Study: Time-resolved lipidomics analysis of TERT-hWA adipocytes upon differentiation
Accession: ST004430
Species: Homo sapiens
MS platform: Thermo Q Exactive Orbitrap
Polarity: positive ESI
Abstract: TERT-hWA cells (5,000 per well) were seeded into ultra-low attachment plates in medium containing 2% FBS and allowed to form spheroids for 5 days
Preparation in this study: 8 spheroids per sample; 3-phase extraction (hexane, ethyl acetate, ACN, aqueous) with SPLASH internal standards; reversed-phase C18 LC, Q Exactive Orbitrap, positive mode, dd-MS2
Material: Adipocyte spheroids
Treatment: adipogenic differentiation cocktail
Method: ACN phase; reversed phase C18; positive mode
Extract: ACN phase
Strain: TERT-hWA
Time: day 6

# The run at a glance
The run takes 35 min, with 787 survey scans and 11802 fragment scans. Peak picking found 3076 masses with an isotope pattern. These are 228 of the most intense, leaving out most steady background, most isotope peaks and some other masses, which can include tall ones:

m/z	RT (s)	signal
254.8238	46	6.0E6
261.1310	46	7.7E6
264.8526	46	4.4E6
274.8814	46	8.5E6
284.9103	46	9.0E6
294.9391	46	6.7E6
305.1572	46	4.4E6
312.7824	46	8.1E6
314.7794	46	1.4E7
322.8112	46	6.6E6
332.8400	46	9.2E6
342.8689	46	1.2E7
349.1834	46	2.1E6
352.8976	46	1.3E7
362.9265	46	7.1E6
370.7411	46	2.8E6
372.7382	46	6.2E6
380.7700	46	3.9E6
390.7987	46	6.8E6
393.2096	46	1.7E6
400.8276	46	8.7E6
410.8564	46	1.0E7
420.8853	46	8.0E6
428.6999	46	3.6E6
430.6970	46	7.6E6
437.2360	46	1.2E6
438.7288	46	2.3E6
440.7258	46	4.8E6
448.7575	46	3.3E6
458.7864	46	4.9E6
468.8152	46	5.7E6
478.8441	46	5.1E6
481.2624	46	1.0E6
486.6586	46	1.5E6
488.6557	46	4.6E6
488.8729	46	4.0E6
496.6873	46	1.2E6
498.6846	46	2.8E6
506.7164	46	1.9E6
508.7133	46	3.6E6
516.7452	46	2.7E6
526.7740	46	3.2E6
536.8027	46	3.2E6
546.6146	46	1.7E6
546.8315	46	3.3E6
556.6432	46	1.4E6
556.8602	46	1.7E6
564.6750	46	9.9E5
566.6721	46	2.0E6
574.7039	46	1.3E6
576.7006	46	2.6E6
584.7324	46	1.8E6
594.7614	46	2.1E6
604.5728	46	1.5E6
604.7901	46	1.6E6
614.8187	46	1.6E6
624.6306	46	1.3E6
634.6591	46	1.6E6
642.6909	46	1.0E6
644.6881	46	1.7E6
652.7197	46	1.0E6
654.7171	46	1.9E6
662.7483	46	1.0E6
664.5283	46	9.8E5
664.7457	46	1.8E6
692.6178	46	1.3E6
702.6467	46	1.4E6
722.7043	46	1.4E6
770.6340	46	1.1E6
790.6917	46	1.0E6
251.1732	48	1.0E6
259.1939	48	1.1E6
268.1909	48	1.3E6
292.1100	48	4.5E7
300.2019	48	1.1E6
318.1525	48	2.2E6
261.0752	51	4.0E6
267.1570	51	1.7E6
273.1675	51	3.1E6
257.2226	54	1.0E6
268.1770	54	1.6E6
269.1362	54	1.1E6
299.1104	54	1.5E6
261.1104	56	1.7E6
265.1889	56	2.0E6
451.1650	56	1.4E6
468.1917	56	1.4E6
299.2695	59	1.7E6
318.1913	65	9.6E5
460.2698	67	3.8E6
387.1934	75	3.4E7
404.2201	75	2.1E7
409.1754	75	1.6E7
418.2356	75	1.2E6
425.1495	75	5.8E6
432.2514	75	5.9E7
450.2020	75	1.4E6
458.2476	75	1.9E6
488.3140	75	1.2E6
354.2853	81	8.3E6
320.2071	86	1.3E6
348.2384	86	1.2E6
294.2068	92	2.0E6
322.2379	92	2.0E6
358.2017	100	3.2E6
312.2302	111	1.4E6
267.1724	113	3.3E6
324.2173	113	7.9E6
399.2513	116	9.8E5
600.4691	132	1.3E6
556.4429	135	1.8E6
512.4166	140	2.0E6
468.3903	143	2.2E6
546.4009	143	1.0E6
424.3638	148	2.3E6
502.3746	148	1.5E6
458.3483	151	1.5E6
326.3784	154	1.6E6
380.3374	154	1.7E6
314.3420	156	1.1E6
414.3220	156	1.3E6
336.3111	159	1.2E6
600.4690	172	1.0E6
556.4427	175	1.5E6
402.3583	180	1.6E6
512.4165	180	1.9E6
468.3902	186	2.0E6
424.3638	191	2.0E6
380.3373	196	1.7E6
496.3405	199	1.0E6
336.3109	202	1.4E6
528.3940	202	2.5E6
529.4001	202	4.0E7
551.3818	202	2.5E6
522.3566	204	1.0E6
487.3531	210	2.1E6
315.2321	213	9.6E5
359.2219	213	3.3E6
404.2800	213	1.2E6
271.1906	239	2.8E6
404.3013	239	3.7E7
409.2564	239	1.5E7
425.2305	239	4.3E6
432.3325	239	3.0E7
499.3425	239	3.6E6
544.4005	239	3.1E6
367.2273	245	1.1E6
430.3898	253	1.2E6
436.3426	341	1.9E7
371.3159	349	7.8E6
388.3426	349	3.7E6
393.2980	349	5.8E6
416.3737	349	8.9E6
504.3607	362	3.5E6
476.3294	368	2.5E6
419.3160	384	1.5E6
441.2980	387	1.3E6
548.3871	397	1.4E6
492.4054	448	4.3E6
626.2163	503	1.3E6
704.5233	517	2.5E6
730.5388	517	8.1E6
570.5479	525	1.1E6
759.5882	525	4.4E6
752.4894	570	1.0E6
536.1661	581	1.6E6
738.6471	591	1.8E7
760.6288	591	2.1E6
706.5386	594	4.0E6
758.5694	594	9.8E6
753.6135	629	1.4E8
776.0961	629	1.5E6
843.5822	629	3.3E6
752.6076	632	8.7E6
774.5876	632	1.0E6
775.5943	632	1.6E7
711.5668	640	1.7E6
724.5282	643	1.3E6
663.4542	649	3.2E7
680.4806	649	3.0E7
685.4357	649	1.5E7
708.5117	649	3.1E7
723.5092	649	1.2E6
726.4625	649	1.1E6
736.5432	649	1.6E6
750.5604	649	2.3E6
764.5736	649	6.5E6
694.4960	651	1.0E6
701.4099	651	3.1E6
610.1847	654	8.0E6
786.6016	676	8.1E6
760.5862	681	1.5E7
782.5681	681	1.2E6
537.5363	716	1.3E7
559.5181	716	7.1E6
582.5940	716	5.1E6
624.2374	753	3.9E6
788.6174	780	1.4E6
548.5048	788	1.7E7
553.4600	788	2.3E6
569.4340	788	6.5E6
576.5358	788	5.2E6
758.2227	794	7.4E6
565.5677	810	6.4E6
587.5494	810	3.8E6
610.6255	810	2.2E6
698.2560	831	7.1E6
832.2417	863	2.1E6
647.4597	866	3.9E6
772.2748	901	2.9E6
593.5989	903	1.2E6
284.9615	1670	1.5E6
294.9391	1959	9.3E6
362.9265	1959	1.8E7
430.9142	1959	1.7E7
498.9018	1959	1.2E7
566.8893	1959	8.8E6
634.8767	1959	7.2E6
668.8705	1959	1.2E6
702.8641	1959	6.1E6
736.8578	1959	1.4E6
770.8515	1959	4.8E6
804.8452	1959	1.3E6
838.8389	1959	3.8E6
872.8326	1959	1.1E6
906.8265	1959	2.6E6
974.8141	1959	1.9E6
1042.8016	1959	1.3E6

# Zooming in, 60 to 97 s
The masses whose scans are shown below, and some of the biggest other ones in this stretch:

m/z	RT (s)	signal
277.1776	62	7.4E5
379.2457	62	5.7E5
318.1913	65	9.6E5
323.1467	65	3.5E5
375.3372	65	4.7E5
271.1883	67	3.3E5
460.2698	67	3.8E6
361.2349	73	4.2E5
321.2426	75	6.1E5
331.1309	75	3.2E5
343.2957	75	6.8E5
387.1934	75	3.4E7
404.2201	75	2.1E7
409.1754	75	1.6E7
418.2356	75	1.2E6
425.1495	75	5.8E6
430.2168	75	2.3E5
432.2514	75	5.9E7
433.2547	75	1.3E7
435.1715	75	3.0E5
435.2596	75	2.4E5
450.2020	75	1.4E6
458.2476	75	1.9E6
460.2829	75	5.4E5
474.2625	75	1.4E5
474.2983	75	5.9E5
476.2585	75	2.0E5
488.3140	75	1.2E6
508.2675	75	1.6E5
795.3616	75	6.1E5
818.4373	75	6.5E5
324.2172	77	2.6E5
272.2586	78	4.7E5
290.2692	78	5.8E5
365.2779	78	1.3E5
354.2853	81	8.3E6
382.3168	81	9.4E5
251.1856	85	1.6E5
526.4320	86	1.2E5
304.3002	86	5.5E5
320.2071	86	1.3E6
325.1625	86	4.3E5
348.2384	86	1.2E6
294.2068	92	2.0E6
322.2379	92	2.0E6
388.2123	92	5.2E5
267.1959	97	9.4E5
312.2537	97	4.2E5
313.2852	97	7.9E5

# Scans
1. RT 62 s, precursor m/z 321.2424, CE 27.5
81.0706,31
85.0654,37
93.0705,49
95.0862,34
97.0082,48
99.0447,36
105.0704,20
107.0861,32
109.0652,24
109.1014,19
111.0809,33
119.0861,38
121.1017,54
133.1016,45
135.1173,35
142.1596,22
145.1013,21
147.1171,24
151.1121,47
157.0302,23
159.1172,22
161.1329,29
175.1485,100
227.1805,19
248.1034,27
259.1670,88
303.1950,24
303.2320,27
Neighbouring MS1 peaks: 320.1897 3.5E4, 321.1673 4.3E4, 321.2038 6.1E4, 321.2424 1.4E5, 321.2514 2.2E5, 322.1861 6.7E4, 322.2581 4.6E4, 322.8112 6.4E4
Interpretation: By mass alone: 161.1329 C12H17+, 159.1172 C12H15+, 151.1121 C10H15O+, 147.1171 C11H15+, 145.1013 C11H13+, 142.1596 C9H20N+, 135.1173 C10H15+, 133.1016 C10H13+, 121.1017 C9H13+, 119.0861 C9H11+, 111.0809 C7H11O+, 109.1014 C8H13+, 109.0652 C7H9O+, 107.0861 C8H11+, 105.0704 C8H9+, 99.0447 C5H7O2+, 95.0862 C7H11+, 93.0705 C7H9+, 85.0654 C5H9O+. Formula: undetermined. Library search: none. The spectrum may be mixed.

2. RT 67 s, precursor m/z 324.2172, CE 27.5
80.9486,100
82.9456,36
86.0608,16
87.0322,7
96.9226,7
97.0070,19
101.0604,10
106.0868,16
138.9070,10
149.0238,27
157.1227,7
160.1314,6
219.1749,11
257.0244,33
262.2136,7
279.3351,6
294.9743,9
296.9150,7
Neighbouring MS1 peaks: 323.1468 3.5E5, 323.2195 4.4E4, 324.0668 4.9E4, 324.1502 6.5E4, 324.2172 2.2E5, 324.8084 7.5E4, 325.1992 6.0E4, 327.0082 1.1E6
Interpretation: Ion formula probably C18H30NO4+. Much of the strong signal is not assigned to this ion.

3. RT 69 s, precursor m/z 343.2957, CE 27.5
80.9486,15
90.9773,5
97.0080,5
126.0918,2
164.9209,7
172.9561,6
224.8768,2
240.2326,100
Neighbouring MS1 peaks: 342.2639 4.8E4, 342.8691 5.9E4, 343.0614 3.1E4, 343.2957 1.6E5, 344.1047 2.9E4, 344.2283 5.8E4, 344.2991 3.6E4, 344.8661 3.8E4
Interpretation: Ion formula probably C19H39N2O3+. Class: Carboxylic acids and derivatives.
Peaks:
240.2326: C15H30NO+

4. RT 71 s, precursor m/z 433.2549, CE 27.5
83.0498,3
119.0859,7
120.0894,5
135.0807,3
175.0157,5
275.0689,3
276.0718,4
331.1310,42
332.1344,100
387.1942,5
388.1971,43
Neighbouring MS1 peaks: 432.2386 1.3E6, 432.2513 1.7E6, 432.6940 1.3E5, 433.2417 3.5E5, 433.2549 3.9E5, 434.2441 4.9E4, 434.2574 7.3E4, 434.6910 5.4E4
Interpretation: Neutral losses: C2H7N to 388.1971. By mass alone: 119.0859 C9H11+. Formula: undetermined. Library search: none.

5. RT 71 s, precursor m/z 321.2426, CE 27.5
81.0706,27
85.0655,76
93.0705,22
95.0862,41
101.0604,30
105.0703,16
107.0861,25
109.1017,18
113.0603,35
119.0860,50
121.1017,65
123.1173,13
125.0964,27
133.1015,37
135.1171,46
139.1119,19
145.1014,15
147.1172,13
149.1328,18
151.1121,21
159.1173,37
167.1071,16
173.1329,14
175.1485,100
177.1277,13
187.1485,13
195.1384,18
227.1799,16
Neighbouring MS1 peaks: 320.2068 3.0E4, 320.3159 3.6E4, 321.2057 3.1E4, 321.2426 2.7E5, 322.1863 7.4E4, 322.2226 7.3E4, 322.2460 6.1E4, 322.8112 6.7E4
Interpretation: Likely formula C20H32O3 ([M+H]+, ion C20H33O3+).
Peaks:
81.0706: C6H9+
85.0655: C5H9O+
93.0705: C7H9+
95.0862: C7H11+
101.0604: C5H9O2+
105.0703: C8H9+
107.0861: C8H11+
109.1017: C8H13+
113.0603: C6H9O2+
119.0860: C9H11+
121.1017: C9H13+
123.1173: C9H15+
125.0964: C8H13O+
133.1015: C10H13+
135.1171: C10H15+
139.1119: C9H15O+
145.1014: C11H13+
147.1172: C11H15+
149.1328: C11H17+
151.1121: C10H15O+
159.1173: C12H15+
167.1071: C10H15O2+
173.1329: C13H17+
175.1485: C13H19+
177.1277: C12H17O+
187.1485: C14H19+
195.1384: C12H19O2+
227.1799: C17H23+

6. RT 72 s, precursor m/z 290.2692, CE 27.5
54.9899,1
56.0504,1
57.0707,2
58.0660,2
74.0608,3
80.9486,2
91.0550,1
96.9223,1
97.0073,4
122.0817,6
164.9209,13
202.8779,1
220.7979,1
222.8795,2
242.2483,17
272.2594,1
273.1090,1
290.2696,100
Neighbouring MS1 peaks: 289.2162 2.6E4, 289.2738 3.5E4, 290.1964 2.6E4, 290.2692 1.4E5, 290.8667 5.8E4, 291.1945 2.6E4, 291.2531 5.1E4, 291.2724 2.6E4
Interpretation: Likely formula C16H36NO3 ([M]+, ion C16H36NO3+). Class: Organonitrogen compounds.
Peaks:
56.0504: C3H6N+
57.0707: C4H9+
58.0660: C3H8N+
74.0608: C3H8NO+
91.0550: C7H7+
122.0817: C4H12NO3+
242.2483: C15H32NO+
272.2594: C16H34NO2+
290.2696: C16H36NO3+ (precursor)
Chance of each structure for C16H36NO3 [M]+:
dodecyl-hydroxy-bis(2-hydroxyethyl)azanium, CCCCCCCCCCCC[N+](O)(CCO)CCO (47%)
CCCCCCCCCCCC[N+](CO)(CO)CCO (in silico) (5%)
none of these (48%)

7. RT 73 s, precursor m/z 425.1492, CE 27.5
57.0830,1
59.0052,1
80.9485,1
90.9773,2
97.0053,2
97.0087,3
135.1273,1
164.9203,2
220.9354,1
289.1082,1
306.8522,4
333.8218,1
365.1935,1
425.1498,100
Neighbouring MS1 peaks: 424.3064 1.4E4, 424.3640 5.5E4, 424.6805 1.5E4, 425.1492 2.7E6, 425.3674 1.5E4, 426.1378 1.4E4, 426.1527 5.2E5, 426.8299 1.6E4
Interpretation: Ion formula probably C21H26KN2O5+. This ion alone may not settle the call.

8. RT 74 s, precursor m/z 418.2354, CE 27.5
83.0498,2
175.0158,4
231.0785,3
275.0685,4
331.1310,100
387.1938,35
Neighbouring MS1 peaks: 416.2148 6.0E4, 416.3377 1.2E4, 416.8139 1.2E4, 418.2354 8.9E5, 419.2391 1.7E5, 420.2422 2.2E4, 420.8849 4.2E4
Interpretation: Neutral losses: CH5N to 387.1938. Tentative formulas, best first: C20H37NO6P+, score 0.71. If right, neutral C20H36NO6P, [M+H]+. If C20H37NO6P+: fragment formulas: 387.1938 C19H32O6P+, 331.1310 C15H24O6P+, 175.0158 C6H8O4P+. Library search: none.

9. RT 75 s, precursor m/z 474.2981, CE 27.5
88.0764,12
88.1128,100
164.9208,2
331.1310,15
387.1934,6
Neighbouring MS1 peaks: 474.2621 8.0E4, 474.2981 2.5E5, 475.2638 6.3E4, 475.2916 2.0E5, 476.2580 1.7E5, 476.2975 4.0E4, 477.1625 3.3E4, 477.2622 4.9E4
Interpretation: Tentative formulas, best first: C24H45NO6P+, score 0.51. If C24H45NO6P+: fragment formulas: 387.1934 C19H32O6P+, 331.1310 C15H24O6P+, 88.1128 C5H14N+, 88.0764 C4H10NO+. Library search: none.

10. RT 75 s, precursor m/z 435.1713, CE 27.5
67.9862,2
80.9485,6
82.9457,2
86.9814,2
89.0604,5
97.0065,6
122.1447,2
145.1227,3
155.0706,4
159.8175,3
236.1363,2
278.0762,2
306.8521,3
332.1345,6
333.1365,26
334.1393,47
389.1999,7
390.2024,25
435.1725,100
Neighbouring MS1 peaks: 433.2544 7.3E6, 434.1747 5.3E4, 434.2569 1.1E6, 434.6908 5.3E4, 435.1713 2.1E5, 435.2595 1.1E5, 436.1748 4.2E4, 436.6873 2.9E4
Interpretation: By mass alone: 155.0706 C8H11O3+, 145.1227 C8H17O2+, 89.0604 C4H9O2+. Formula: undetermined. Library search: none.

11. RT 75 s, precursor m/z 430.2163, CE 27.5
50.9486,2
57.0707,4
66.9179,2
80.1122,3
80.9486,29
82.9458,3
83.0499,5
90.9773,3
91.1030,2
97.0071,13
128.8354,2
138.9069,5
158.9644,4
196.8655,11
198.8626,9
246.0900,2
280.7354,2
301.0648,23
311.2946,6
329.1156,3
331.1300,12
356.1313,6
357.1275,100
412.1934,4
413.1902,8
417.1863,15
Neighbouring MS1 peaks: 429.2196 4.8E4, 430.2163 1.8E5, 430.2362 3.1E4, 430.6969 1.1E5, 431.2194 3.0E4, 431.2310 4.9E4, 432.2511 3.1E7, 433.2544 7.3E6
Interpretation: Tentative formulas, best first: C23H32N3O3S+, score 0.27. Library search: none.

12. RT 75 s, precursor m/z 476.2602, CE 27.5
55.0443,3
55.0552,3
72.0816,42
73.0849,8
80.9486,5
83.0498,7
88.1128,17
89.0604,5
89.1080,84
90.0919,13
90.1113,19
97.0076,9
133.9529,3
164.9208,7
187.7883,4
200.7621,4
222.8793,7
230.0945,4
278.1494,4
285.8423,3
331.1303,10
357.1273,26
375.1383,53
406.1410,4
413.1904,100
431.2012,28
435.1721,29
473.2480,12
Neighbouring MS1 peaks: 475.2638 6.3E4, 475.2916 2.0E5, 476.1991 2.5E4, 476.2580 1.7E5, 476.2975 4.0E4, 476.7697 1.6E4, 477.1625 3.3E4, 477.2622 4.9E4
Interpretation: By mass alone: 90.0919 C4H12NO+, 89.1080 C4H13N2+, 88.1128 C5H14N+, 83.0498 C5H7O+. Formula: undetermined. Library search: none.

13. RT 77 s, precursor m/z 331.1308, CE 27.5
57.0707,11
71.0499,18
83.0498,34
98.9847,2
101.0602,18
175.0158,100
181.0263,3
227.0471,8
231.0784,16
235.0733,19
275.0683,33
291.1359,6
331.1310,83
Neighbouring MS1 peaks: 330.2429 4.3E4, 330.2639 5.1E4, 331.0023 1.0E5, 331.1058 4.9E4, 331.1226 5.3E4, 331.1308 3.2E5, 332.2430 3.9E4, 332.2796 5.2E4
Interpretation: Ion formula probably C15H24O6P+.
Peaks:
57.0707: C4H9+
71.0499: C4H7O+
83.0498: C5H7O+
101.0602: C5H9O2+
175.0158: C6H8O4P+
227.0471: C10H12O4P+
231.0784: C10H16O4P+
235.0733: C9H16O5P+
275.0683: C11H16O6P+
331.1310: C15H24O6P+ (precursor)
Chance of each structure for C15H23O6P [M+H]+:
CCCCOP(=O)(OCC1(CO)COC1)Oc1ccccc1 (in silico) (15%)
none of these (85%)

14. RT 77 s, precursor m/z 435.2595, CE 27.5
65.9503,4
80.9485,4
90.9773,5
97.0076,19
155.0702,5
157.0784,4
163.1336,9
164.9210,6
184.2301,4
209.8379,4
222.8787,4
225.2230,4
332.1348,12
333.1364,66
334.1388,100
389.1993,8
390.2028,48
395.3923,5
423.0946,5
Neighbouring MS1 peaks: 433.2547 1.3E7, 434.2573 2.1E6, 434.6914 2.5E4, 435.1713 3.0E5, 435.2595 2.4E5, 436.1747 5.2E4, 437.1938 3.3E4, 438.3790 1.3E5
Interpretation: Neutral losses: C2H7N to 390.2028. By mass alone: 163.1336 C8H19O3+. Formula: undetermined. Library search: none. The spectrum may be mixed.

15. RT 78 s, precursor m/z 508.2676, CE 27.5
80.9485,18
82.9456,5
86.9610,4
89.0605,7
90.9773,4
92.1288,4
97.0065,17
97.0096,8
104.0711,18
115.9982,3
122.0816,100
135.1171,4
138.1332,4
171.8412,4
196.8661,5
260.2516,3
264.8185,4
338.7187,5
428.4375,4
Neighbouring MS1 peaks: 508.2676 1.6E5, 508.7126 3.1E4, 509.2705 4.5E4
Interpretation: By mass alone: 122.0816 C4H12NO3+, 104.0711 C4H10NO2+. Formula: undetermined. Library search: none.

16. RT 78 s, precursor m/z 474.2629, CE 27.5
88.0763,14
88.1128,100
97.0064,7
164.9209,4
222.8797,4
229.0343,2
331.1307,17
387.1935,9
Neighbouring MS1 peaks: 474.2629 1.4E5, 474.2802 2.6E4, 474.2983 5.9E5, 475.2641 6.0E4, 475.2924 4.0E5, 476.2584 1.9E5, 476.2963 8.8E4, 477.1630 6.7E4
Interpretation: By mass alone: 88.1128 C5H14N+, 88.0763 C4H10NO+. Tentative formulas, best first: C23H41NO7P+, score 0.24. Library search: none. The spectrum may be mixed.

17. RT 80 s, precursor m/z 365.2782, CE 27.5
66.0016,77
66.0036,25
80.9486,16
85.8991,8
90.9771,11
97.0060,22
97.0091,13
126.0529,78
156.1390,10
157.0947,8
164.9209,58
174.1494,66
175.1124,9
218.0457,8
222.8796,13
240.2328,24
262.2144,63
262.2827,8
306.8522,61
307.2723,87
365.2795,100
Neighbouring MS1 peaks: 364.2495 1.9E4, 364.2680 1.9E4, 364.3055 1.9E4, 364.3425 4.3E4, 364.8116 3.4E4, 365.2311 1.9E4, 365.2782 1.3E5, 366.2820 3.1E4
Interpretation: [M+Na]+ of C19H38N2O3: Lauramidopropyl betaine, CCCCCCCCCCCC(=O)NCCC[N+](C)(C)CC(=O)[O-], or an isomer much like it.
Peaks:
126.0529: C4H9NNaO2+
156.1390: C9H18NO+
157.0947: C5H14N2NaO2+
174.1494: C9H20NO2+
175.1124: C12H15O+
240.2328: C15H30NO+
262.2144: C15H29NNaO+
307.2723: C17H36N2NaO+
365.2795: C19H38N2NaO3+ (precursor)

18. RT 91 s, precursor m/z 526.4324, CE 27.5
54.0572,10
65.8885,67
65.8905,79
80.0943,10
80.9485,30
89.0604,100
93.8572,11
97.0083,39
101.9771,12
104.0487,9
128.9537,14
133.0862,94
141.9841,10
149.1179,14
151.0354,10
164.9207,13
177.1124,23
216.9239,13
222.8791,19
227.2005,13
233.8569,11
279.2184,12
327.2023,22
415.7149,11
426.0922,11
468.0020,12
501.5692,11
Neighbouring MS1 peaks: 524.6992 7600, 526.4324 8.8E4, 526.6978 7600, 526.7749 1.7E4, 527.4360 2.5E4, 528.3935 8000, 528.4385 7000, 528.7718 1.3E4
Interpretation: Composition C27H60NO8+; not identified further. This scan alone may not settle the call. Much of the strong signal is not assigned to this ion.

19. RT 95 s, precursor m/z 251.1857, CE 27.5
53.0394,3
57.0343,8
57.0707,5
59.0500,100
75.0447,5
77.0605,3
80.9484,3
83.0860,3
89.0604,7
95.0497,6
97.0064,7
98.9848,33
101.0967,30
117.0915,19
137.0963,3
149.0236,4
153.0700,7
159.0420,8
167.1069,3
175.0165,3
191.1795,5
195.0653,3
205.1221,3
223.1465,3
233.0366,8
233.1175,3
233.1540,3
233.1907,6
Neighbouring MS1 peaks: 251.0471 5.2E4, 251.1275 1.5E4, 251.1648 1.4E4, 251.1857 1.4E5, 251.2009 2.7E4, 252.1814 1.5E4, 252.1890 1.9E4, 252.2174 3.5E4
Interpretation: Likely formula C12H26O5 ([M+H]+, ion C12H27O5+).
Peaks:
57.0343: C3H5O+
57.0707: C4H9+
59.0500: C3H7O+
75.0447: C3H7O2+
89.0604: C4H9O2+
95.0497: C6H7O+
101.0967: C6H13O+
117.0915: C6H13O2+
Chance of each structure for C12H26O5 [M+H]+:
Tetrapropylene glycol, CC(O)COC(C)COC(C)COC(C)CO (31%)
1-[2-[2-(2-hydroxypropoxy)propoxy]propoxy]propan-2-ol, CC(O)COCC(C)OCC(C)OCC(C)O (6%)
3-[3-[3-(3-hydroxypropoxy)propoxy]propoxy]propan-1-ol, OCCCOCCCOCCCOCCCO (5%)
CC(O)COC(C)COCC(C)OCC(C)O (3%)
none of these (55%)

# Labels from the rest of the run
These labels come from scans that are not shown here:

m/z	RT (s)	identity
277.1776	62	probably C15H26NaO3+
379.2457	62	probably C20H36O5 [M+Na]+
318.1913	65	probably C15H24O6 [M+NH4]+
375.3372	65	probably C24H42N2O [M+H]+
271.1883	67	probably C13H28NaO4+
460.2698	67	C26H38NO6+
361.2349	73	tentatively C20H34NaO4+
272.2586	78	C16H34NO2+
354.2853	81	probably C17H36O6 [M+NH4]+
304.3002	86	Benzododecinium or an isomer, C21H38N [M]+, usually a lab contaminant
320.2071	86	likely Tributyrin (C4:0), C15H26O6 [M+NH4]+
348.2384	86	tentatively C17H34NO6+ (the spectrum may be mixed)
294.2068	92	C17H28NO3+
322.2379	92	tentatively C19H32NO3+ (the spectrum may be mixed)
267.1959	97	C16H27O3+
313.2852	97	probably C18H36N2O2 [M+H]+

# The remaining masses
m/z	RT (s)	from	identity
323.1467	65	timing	probably [M+Na]+ of the molecule that gives 318.1913 (C15H24O6)
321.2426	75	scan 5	probably C20H32O3 [M+H]+
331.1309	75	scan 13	tentatively C15H24O6P+
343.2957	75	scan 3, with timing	probably [M+H]+ of the molecule that gives 365.2779 (Lauramidopropyl betaine or an isomer), usually a lab contaminant
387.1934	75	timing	probably [M+H]+ of the molecule that gives 425.1495 (tentatively C21H26N2O5)
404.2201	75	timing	probably [M+NH4]+ of the molecule that gives 425.1495 (tentatively C21H26N2O5)
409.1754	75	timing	probably [M+Na]+ of the molecule that gives 425.1495 (tentatively C21H26N2O5)
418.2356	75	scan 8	no label
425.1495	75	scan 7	tentatively C21H26KN2O5+, which with 387.1934, 409.1754, 404.2201 and 795.3616 fits [M+K]+ of C21H26N2O5
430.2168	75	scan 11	no label
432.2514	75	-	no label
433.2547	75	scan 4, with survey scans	probably an isotope peak of 432.2514
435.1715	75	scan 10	no label
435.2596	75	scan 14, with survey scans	probably an isotope peak of 432.2514
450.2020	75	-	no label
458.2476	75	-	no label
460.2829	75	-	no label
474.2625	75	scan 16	no label
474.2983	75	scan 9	no label
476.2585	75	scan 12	no label
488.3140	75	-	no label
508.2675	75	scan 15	no label
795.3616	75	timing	probably [2M+Na]+ of the molecule that gives 425.1495 (tentatively C21H26N2O5)
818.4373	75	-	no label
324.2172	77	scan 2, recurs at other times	tentatively C18H30NO4+ (the spectrum may be mixed) (perhaps background, or a peak's tail)
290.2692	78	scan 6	probably C16H36NO3 [M]+
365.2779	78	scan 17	Lauramidopropyl betaine or an isomer, C19H38N2O3 [M+Na]+, usually a lab contaminant
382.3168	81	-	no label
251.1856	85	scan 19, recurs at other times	probably C12H26O5 [M+H]+ (perhaps background, or a peak's tail)
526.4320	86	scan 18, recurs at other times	probably C27H60NO8+ (the spectrum may be mixed) (perhaps background, or a peak's tail)
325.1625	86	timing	probably [M+Na]+ of the molecule that gives 320.2071 (likely Tributyrin (C4:0))
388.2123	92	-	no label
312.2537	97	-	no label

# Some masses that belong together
- At 65 s, 2 masses probably come from one molecule, C15H24O6: 318.1913 [M+NH4]+ and 323.1467 [M+Na]+.
- At 75 s, 5 masses probably come from one molecule, C21H26N2O5: 425.1495 [M+K]+, 387.1934 [M+H]+, 409.1754 [M+Na]+, 404.2201 [M+NH4]+ and 795.3616 [2M+Na]+.
- At 78 s, 2 masses probably come from one molecule, Lauramidopropyl betaine or an isomer (C19H38N2O3), usually a lab contaminant: 365.2779 [M+Na]+ and 343.2957 [M+H]+.
- At 86 s, 2 masses probably come from one molecule, likely Tributyrin (C4:0) (C15H26O6): 320.2071 [M+NH4]+ and 325.1625 [M+Na]+.